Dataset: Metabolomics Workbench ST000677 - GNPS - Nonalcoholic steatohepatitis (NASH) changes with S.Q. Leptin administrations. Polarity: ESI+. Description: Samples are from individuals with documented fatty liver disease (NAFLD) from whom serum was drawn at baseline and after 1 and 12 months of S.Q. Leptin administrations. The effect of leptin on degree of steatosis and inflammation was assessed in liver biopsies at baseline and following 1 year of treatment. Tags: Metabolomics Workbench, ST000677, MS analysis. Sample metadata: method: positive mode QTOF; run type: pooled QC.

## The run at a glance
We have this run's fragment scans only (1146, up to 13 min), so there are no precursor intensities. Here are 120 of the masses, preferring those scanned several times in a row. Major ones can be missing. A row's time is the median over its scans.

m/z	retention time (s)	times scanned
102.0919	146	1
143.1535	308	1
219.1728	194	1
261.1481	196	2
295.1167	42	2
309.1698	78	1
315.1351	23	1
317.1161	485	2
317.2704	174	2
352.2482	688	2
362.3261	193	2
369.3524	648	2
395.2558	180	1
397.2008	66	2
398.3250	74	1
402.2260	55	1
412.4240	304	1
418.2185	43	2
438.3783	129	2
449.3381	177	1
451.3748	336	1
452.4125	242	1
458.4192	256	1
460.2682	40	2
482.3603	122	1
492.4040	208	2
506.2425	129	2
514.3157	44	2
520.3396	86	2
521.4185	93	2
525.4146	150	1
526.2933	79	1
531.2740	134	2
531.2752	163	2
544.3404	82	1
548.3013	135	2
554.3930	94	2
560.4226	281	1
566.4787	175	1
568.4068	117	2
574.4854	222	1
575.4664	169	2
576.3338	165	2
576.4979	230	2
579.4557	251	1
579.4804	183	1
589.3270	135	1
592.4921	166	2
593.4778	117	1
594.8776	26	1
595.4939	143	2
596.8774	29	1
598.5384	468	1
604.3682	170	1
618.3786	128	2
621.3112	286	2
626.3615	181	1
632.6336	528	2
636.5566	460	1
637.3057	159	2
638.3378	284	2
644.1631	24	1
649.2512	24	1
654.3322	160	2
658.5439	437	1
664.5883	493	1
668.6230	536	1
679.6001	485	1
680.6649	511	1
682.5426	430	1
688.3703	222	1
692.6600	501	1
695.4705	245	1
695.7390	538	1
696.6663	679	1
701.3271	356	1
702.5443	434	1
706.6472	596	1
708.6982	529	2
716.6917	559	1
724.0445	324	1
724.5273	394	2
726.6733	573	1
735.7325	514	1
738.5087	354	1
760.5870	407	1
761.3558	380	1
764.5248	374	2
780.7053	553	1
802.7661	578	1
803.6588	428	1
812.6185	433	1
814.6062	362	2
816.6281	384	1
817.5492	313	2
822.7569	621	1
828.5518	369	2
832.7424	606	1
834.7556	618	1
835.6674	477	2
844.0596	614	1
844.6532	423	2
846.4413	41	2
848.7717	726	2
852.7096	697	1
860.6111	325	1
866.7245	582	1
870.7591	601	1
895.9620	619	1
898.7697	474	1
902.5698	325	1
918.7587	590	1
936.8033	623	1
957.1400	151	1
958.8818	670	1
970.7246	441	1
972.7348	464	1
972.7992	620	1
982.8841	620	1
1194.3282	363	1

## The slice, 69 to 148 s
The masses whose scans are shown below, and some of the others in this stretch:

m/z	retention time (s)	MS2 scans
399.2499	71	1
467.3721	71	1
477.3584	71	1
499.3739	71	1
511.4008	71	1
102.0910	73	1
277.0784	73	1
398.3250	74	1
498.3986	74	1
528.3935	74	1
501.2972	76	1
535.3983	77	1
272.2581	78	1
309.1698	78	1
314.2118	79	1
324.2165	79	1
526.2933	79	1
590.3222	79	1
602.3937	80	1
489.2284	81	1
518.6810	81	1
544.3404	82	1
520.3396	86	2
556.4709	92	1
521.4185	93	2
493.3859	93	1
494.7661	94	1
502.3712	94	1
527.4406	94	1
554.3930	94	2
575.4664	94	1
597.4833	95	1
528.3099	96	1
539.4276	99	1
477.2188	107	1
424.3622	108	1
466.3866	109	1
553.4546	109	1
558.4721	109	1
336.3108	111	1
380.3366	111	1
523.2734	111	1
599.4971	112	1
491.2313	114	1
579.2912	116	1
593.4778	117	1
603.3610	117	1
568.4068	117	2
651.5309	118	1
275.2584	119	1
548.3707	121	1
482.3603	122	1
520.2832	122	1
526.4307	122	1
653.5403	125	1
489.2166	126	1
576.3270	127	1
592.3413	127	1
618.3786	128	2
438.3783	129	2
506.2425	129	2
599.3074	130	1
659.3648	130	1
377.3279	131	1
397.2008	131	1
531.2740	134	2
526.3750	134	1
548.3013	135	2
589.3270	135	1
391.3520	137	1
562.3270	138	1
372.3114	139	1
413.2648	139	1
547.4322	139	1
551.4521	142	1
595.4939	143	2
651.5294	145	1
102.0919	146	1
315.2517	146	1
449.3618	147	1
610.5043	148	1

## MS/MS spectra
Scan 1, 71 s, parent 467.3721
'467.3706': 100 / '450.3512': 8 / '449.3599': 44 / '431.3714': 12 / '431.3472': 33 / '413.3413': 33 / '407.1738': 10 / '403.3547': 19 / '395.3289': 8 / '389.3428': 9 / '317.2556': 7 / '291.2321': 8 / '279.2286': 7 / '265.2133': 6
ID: Tentative composition C28H51O5+. This scan alone may not settle the call.
Peak formulas, by exact mass:
- 291.2321 = C19H31O2+
- 389.3428 = C26H45O2+
- 395.3289 = C28H43O+
- 403.3547 = C27H47O2+
- 413.3413 = C28H45O2+
- 449.3599 = C28H49O4+
- 467.3706 = C28H51O5+ (precursor)

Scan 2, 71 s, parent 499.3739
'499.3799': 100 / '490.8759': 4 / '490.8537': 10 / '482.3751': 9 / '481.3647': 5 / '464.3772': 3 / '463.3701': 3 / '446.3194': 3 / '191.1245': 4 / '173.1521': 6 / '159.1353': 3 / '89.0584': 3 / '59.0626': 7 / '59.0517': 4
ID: Unknown.

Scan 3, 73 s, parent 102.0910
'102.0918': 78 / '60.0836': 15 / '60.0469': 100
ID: Tentative composition C5H12NO+.

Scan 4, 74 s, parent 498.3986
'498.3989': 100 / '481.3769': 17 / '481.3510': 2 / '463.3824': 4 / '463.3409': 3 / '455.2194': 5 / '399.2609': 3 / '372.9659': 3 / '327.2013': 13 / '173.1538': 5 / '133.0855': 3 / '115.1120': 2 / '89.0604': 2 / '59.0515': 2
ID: Low-mass fragments fit 115.1120 C7H15O+, 89.0604 C4H9O2+.

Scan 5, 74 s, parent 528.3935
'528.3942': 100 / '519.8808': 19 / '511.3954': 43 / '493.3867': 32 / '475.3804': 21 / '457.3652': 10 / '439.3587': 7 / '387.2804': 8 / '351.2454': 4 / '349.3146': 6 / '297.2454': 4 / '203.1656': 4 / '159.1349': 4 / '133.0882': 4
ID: Unassigned.

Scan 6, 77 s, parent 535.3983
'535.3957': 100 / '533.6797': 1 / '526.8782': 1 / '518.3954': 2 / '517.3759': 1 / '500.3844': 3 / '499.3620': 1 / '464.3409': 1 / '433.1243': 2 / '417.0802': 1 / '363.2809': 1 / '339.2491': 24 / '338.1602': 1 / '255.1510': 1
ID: Tentative composition C30H56NaO6+. Another ion of the same compound would help confirm this.
Peak formulas, by exact mass:
- 339.2491 = C18H36NaO4+
- 535.3957 = C30H56NaO6+ (precursor)

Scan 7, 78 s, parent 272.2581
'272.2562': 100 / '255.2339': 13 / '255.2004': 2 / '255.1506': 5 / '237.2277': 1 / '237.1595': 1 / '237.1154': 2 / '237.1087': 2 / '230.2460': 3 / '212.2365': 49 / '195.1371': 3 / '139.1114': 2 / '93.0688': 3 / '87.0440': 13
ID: Tentative composition C16H34NO2+. The call may need more than this one scan.
Peak formulas, by exact mass:
- 87.0440 = C4H7O2+
- 93.0688 = C7H9+
- 139.1114 = C9H15O+
- 212.2365 = C14H30N+
- 272.2562 = C16H34NO2+ (precursor)

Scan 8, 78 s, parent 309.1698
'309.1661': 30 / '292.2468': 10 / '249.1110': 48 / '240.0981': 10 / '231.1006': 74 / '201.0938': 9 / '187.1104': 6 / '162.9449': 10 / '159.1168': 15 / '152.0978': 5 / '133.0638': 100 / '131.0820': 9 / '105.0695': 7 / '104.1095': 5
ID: C17H25O5+; most likely C17H24O5 as [M+H]+. No structure assigned.
Peak formulas, by exact mass:
- 105.0695 = C8H9+
- 133.0638 = C9H9O+
- 159.1168 = C12H15+
- 231.1006 = C14H15O3+
- 249.1110 = C14H17O4+
- 309.1661 = C17H25O5+ (precursor)

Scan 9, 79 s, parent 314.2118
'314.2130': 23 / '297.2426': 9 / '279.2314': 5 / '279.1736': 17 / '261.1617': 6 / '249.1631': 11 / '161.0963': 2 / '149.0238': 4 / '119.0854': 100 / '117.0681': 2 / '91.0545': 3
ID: C20H28NO2+; most likely C20H24O2 as [M+NH4]+. No structure assigned.
Peak formulas, by exact mass:
- 119.0854 = C9H11+
- 249.1631 = C19H21+
- 279.1736 = C20H23O+
- 314.2130 = C20H28NO2+ (precursor)

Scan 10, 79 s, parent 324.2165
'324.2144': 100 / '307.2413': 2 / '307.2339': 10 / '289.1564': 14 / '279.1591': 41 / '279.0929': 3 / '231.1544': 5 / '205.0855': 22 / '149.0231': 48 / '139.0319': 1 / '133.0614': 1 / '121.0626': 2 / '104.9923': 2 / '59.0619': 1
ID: Neutral losses: C2H7N to 279.1591. Ranked ion formulas (unconfirmed): C18H30NO4+, score 0.10.

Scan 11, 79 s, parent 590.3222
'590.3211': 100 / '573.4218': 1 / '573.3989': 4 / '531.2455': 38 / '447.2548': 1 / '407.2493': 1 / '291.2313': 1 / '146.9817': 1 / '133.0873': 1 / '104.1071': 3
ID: Probably LPC 22:6, C30H50NO7P, as [M+Na]+.
Peak formulas, by exact mass:
- 104.1071 = C5H14NO+
- 531.2455 = C27H41NaO7P+
- 590.3211 = C30H50NNaO7P+ (precursor)

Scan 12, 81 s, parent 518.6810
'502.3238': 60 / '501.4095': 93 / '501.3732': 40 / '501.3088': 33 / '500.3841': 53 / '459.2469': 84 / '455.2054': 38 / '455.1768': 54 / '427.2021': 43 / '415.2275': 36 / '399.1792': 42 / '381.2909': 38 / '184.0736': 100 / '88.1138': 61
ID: No annotation.

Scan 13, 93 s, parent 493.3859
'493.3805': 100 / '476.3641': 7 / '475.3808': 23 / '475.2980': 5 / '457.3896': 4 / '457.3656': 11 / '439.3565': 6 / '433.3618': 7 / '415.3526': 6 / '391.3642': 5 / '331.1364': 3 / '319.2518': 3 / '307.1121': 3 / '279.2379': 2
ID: Neutral losses: 2 H2O to 457.3656, C2H4O2 to 433.3618.

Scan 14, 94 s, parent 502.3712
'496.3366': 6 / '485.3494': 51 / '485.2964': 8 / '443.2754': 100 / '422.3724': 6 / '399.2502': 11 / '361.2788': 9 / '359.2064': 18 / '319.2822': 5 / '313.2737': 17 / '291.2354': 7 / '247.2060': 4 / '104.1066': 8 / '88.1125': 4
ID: Tentative composition C27H52NO7+.

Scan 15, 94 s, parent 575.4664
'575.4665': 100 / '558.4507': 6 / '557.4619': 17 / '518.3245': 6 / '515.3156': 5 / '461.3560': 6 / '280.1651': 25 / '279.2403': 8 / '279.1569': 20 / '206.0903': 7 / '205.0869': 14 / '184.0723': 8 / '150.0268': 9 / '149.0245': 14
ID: No confident match or formula.

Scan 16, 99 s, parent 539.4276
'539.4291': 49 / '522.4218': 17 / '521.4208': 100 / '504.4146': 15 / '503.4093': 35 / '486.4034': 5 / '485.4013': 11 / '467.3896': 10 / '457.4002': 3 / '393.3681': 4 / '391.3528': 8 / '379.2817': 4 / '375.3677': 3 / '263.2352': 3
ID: C32H59O6+; most likely C32H58O6 as [M+H]+. No structure assigned.
Peak formulas, by exact mass:
- 379.2817 = C23H39O4+
- 467.3896 = C32H51O2+
- 485.4013 = C32H53O3+
- 503.4093 = C32H55O4+
- 521.4208 = C32H57O5+
- 539.4291 = C32H59O6+ (precursor)
Chance of each structure for C32H58O6 [M+H]+:
- 13,20-dioxodotriacontanedioic acid, O=C(O)CCCCCCCCCCCC(=O)CCCCCCC(=O)CCCCCCCCCCCC(=O)O: 0.11
- none of these: 0.89

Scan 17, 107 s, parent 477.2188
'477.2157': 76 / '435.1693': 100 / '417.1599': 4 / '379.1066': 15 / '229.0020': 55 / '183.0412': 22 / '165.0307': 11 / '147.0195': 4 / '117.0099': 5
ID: Tentative composition C22H39O7P2+. Class: Benzene and substituted derivatives.
Peak formulas, by exact mass:
- 147.0195 = C5H8O3P+
- 165.0307 = C5H10O4P+
- 229.0020 = C5H11O6P2+
- 379.1066 = C15H25O7P2+
- 435.1693 = C19H33O7P2+
- 477.2157 = C22H39O7P2+ (precursor)

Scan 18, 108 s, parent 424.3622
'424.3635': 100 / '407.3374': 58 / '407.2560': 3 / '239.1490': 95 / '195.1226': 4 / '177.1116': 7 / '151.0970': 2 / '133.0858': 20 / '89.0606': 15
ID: [M+NH4]+ of C22H46O6; probably Laureth-5, CCCCCCCCCCCCOCCOCCOCCOCCOCCO or a near isomer.
Peak formulas, by exact mass:
- 239.1490 = C10H23O6+
- 407.3374 = C22H47O6+
- 424.3635 = C22H50NO6+ (precursor)

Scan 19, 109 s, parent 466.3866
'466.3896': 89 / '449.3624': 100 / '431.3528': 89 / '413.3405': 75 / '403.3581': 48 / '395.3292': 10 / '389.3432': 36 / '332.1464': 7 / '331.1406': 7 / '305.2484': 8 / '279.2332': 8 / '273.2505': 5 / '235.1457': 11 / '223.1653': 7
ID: Tentatively the lipid FA 28:4;O2 (C28H48O4, [M+NH4]+).
Peak formulas, by exact mass:
- 279.2332 = C18H31O2+
- 305.2484 = C20H33O2+
- 389.3432 = C26H45O2+
- 395.3292 = C28H43O+
- 403.3581 = C27H47O2+
- 413.3405 = C28H45O2+
- 431.3528 = C28H47O3+
- 449.3624 = C28H49O4+
- 466.3896 = C28H52NO4+ (precursor)

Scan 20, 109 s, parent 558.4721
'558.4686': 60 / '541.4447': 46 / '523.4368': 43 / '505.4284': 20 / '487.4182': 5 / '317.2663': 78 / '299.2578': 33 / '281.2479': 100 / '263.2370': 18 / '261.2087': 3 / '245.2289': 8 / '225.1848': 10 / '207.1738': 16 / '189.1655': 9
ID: Tentative composition C32H64NO6+.
Peak formulas, by exact mass:
- 207.1738 = C14H23O+
- 225.1848 = C14H25O2+
- 263.2370 = C18H31O+
- 281.2479 = C18H33O2+
- 299.2578 = C18H35O3+
- 523.4368 = C32H59O5+
- 541.4447 = C32H61O6+
- 558.4686 = C32H64NO6+ (precursor)

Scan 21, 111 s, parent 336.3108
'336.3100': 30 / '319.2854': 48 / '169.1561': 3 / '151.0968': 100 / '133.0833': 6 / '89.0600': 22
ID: [M+NH4]+ of C18H38O4; a weak lead is Triethylene Glycol Monododecyl Ether, CCCCCCCCCCCCOCCOCCOCCO or something close to it.
Peak formulas, by exact mass:
- 151.0968 = C6H15O4+
- 319.2854 = C18H39O4+
- 336.3100 = C18H42NO4+ (precursor)

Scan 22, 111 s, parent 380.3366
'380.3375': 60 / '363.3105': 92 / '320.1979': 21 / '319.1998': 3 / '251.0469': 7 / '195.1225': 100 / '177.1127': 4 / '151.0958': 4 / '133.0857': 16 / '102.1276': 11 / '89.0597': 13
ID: [M+NH4]+ of C20H42O5; probably 3,6,9,12-Tetraoxatetracosan-1-ol, CCCCCCCCCCCCOCCOCCOCCOCCO or a near isomer.
Peak formulas, by exact mass:
- 195.1225 = C8H19O5+
- 363.3105 = C20H43O5+
- 380.3375 = C20H46NO5+ (precursor)

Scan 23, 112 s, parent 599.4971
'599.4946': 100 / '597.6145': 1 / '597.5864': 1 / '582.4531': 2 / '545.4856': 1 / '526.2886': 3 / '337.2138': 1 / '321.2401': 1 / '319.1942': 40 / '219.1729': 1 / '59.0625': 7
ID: Tentative composition C34H67N2O6+. Another ion of the same compound would help confirm this.

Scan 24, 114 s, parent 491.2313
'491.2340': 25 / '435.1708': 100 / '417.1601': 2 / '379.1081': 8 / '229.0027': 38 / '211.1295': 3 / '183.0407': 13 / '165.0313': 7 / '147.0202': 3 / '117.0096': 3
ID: Tentative composition C23H41O7P2+.
Peak formulas, by exact mass:
- 165.0313 = C5H10O4P+
- 229.0027 = C5H11O6P2+
- 379.1081 = C15H25O7P2+
- 435.1708 = C19H33O7P2+
- 491.2340 = C23H41O7P2+ (precursor)

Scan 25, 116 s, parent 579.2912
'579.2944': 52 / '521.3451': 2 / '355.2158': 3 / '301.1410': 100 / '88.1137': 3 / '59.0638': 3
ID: Tentative composition C32H44NaO8+.
Peak formulas, by exact mass:
- 301.1410 = C16H22NaO4+
- 579.2944 = C32H44NaO8+ (precursor)

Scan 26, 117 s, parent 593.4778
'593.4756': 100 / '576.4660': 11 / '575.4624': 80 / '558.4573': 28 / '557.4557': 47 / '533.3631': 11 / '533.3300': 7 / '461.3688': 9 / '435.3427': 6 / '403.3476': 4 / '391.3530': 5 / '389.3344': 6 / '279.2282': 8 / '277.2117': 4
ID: Composition C36H65O6+; not identified further. This scan alone may not settle the call.

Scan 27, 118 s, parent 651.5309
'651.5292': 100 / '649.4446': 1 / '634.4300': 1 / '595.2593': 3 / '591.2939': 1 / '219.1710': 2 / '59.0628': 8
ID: Composition C38H71N2O6+; not identified further. Another ion of the same compound would help confirm this.

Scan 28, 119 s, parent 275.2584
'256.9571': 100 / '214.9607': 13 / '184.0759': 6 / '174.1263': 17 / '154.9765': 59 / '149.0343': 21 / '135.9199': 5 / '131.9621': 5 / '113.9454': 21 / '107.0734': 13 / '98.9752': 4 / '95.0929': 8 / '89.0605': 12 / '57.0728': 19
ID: Tentative composition C16H35O3+. The call may need more than this one scan.

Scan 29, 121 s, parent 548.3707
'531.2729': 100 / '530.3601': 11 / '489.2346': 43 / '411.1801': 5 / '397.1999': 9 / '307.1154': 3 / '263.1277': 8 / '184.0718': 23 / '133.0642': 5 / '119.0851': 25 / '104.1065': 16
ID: Composition C28H55NO7P+; not identified further.

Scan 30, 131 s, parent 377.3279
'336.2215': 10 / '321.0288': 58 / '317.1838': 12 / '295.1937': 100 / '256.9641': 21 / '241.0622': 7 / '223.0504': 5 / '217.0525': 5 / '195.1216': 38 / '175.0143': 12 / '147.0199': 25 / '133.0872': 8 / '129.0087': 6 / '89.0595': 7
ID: Tentative composition C21H45O5+. This scan alone may not settle the call.

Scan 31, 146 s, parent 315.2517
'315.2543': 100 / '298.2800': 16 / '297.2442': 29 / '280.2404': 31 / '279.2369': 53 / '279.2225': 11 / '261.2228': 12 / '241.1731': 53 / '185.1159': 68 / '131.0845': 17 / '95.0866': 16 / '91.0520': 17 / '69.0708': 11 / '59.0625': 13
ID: Tentative composition C18H35O4+. This scan alone may not settle the call.

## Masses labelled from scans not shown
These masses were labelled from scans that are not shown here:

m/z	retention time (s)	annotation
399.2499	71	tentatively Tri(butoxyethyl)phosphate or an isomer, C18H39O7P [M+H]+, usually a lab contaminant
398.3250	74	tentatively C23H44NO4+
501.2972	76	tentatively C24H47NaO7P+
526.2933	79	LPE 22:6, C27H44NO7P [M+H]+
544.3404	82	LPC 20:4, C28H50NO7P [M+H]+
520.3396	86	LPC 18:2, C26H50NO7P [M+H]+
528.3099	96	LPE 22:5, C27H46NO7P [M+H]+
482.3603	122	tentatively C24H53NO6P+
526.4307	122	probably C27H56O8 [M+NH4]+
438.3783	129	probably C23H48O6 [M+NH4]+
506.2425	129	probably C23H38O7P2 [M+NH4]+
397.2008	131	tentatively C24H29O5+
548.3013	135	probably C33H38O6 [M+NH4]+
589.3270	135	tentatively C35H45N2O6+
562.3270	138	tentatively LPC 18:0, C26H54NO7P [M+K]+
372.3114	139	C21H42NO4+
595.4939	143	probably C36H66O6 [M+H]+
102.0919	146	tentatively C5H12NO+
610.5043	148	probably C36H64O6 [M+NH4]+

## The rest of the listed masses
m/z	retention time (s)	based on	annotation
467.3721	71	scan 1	tentatively C28H51O5+
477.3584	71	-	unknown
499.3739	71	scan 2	unknown
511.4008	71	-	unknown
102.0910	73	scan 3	tentatively C5H12NO+
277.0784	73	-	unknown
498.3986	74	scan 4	unknown
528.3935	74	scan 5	unknown
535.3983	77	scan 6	tentatively C30H56NaO6+
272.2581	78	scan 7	tentatively C16H34NO2+
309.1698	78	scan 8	probably C17H24O5 [M+H]+
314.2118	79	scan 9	probably C20H24O2 [M+NH4]+
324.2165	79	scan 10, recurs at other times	unknown (perhaps background, or a peak's tail)
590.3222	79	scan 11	likely LPC 22:6, C30H50NO7P [M+Na]+
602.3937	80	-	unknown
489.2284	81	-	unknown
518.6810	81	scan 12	unknown
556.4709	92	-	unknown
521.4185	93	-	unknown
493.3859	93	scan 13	unknown
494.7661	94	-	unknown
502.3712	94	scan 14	tentatively C27H52NO7+
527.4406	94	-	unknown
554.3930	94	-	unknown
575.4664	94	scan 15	unknown
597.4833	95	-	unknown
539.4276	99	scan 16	probably C32H58O6 [M+H]+
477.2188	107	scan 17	tentatively C22H39O7P2+
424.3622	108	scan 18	likely Laureth-5 or an isomer, C22H46O6 [M+NH4]+, usually a lab contaminant
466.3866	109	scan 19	tentatively FA 28:4;O2, C28H48O4 [M+NH4]+
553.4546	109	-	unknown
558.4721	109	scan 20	tentatively C32H64NO6+
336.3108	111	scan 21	tentatively Triethylene Glycol Monododecyl Ether or an isomer, C18H38O4 [M+NH4]+, usually a lab contaminant
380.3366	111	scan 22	likely 3,6,9,12-Tetraoxatetracosan-1-ol or an isomer, C20H42O5 [M+NH4]+, usually a lab contaminant
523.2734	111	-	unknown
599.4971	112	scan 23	tentatively C34H67N2O6+
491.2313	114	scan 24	tentatively C23H41O7P2+
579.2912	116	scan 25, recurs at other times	tentatively C32H44NaO8+ (perhaps background, or a peak's tail)
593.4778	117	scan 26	probably C36H65O6+
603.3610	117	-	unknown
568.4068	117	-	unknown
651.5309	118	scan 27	probably C38H71N2O6+
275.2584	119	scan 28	tentatively C16H35O3+
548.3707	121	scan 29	probably C28H55NO7P+
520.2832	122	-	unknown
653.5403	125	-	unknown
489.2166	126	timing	probably [M+H]+ of the molecule that gives 506.2425 (C23H38O7P2)
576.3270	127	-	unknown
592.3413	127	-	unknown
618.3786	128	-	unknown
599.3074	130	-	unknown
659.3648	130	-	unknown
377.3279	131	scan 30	tentatively C21H45O5+
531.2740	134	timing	probably [M+H]+ of the molecule that gives 548.3013 (C33H38O6)
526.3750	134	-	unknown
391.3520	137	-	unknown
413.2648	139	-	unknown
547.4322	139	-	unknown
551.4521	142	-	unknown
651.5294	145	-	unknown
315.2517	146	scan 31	tentatively C18H35O4+
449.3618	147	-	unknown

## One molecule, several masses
- At 129 s, 2 masses probably come from one molecule, C23H38O7P2: 506.2425 [M+NH4]+ and 489.2166 [M+H]+.
- At 135 s, 2 masses probably come from one molecule, C33H38O6: 548.3013 [M+NH4]+ and 531.2740 [M+H]+.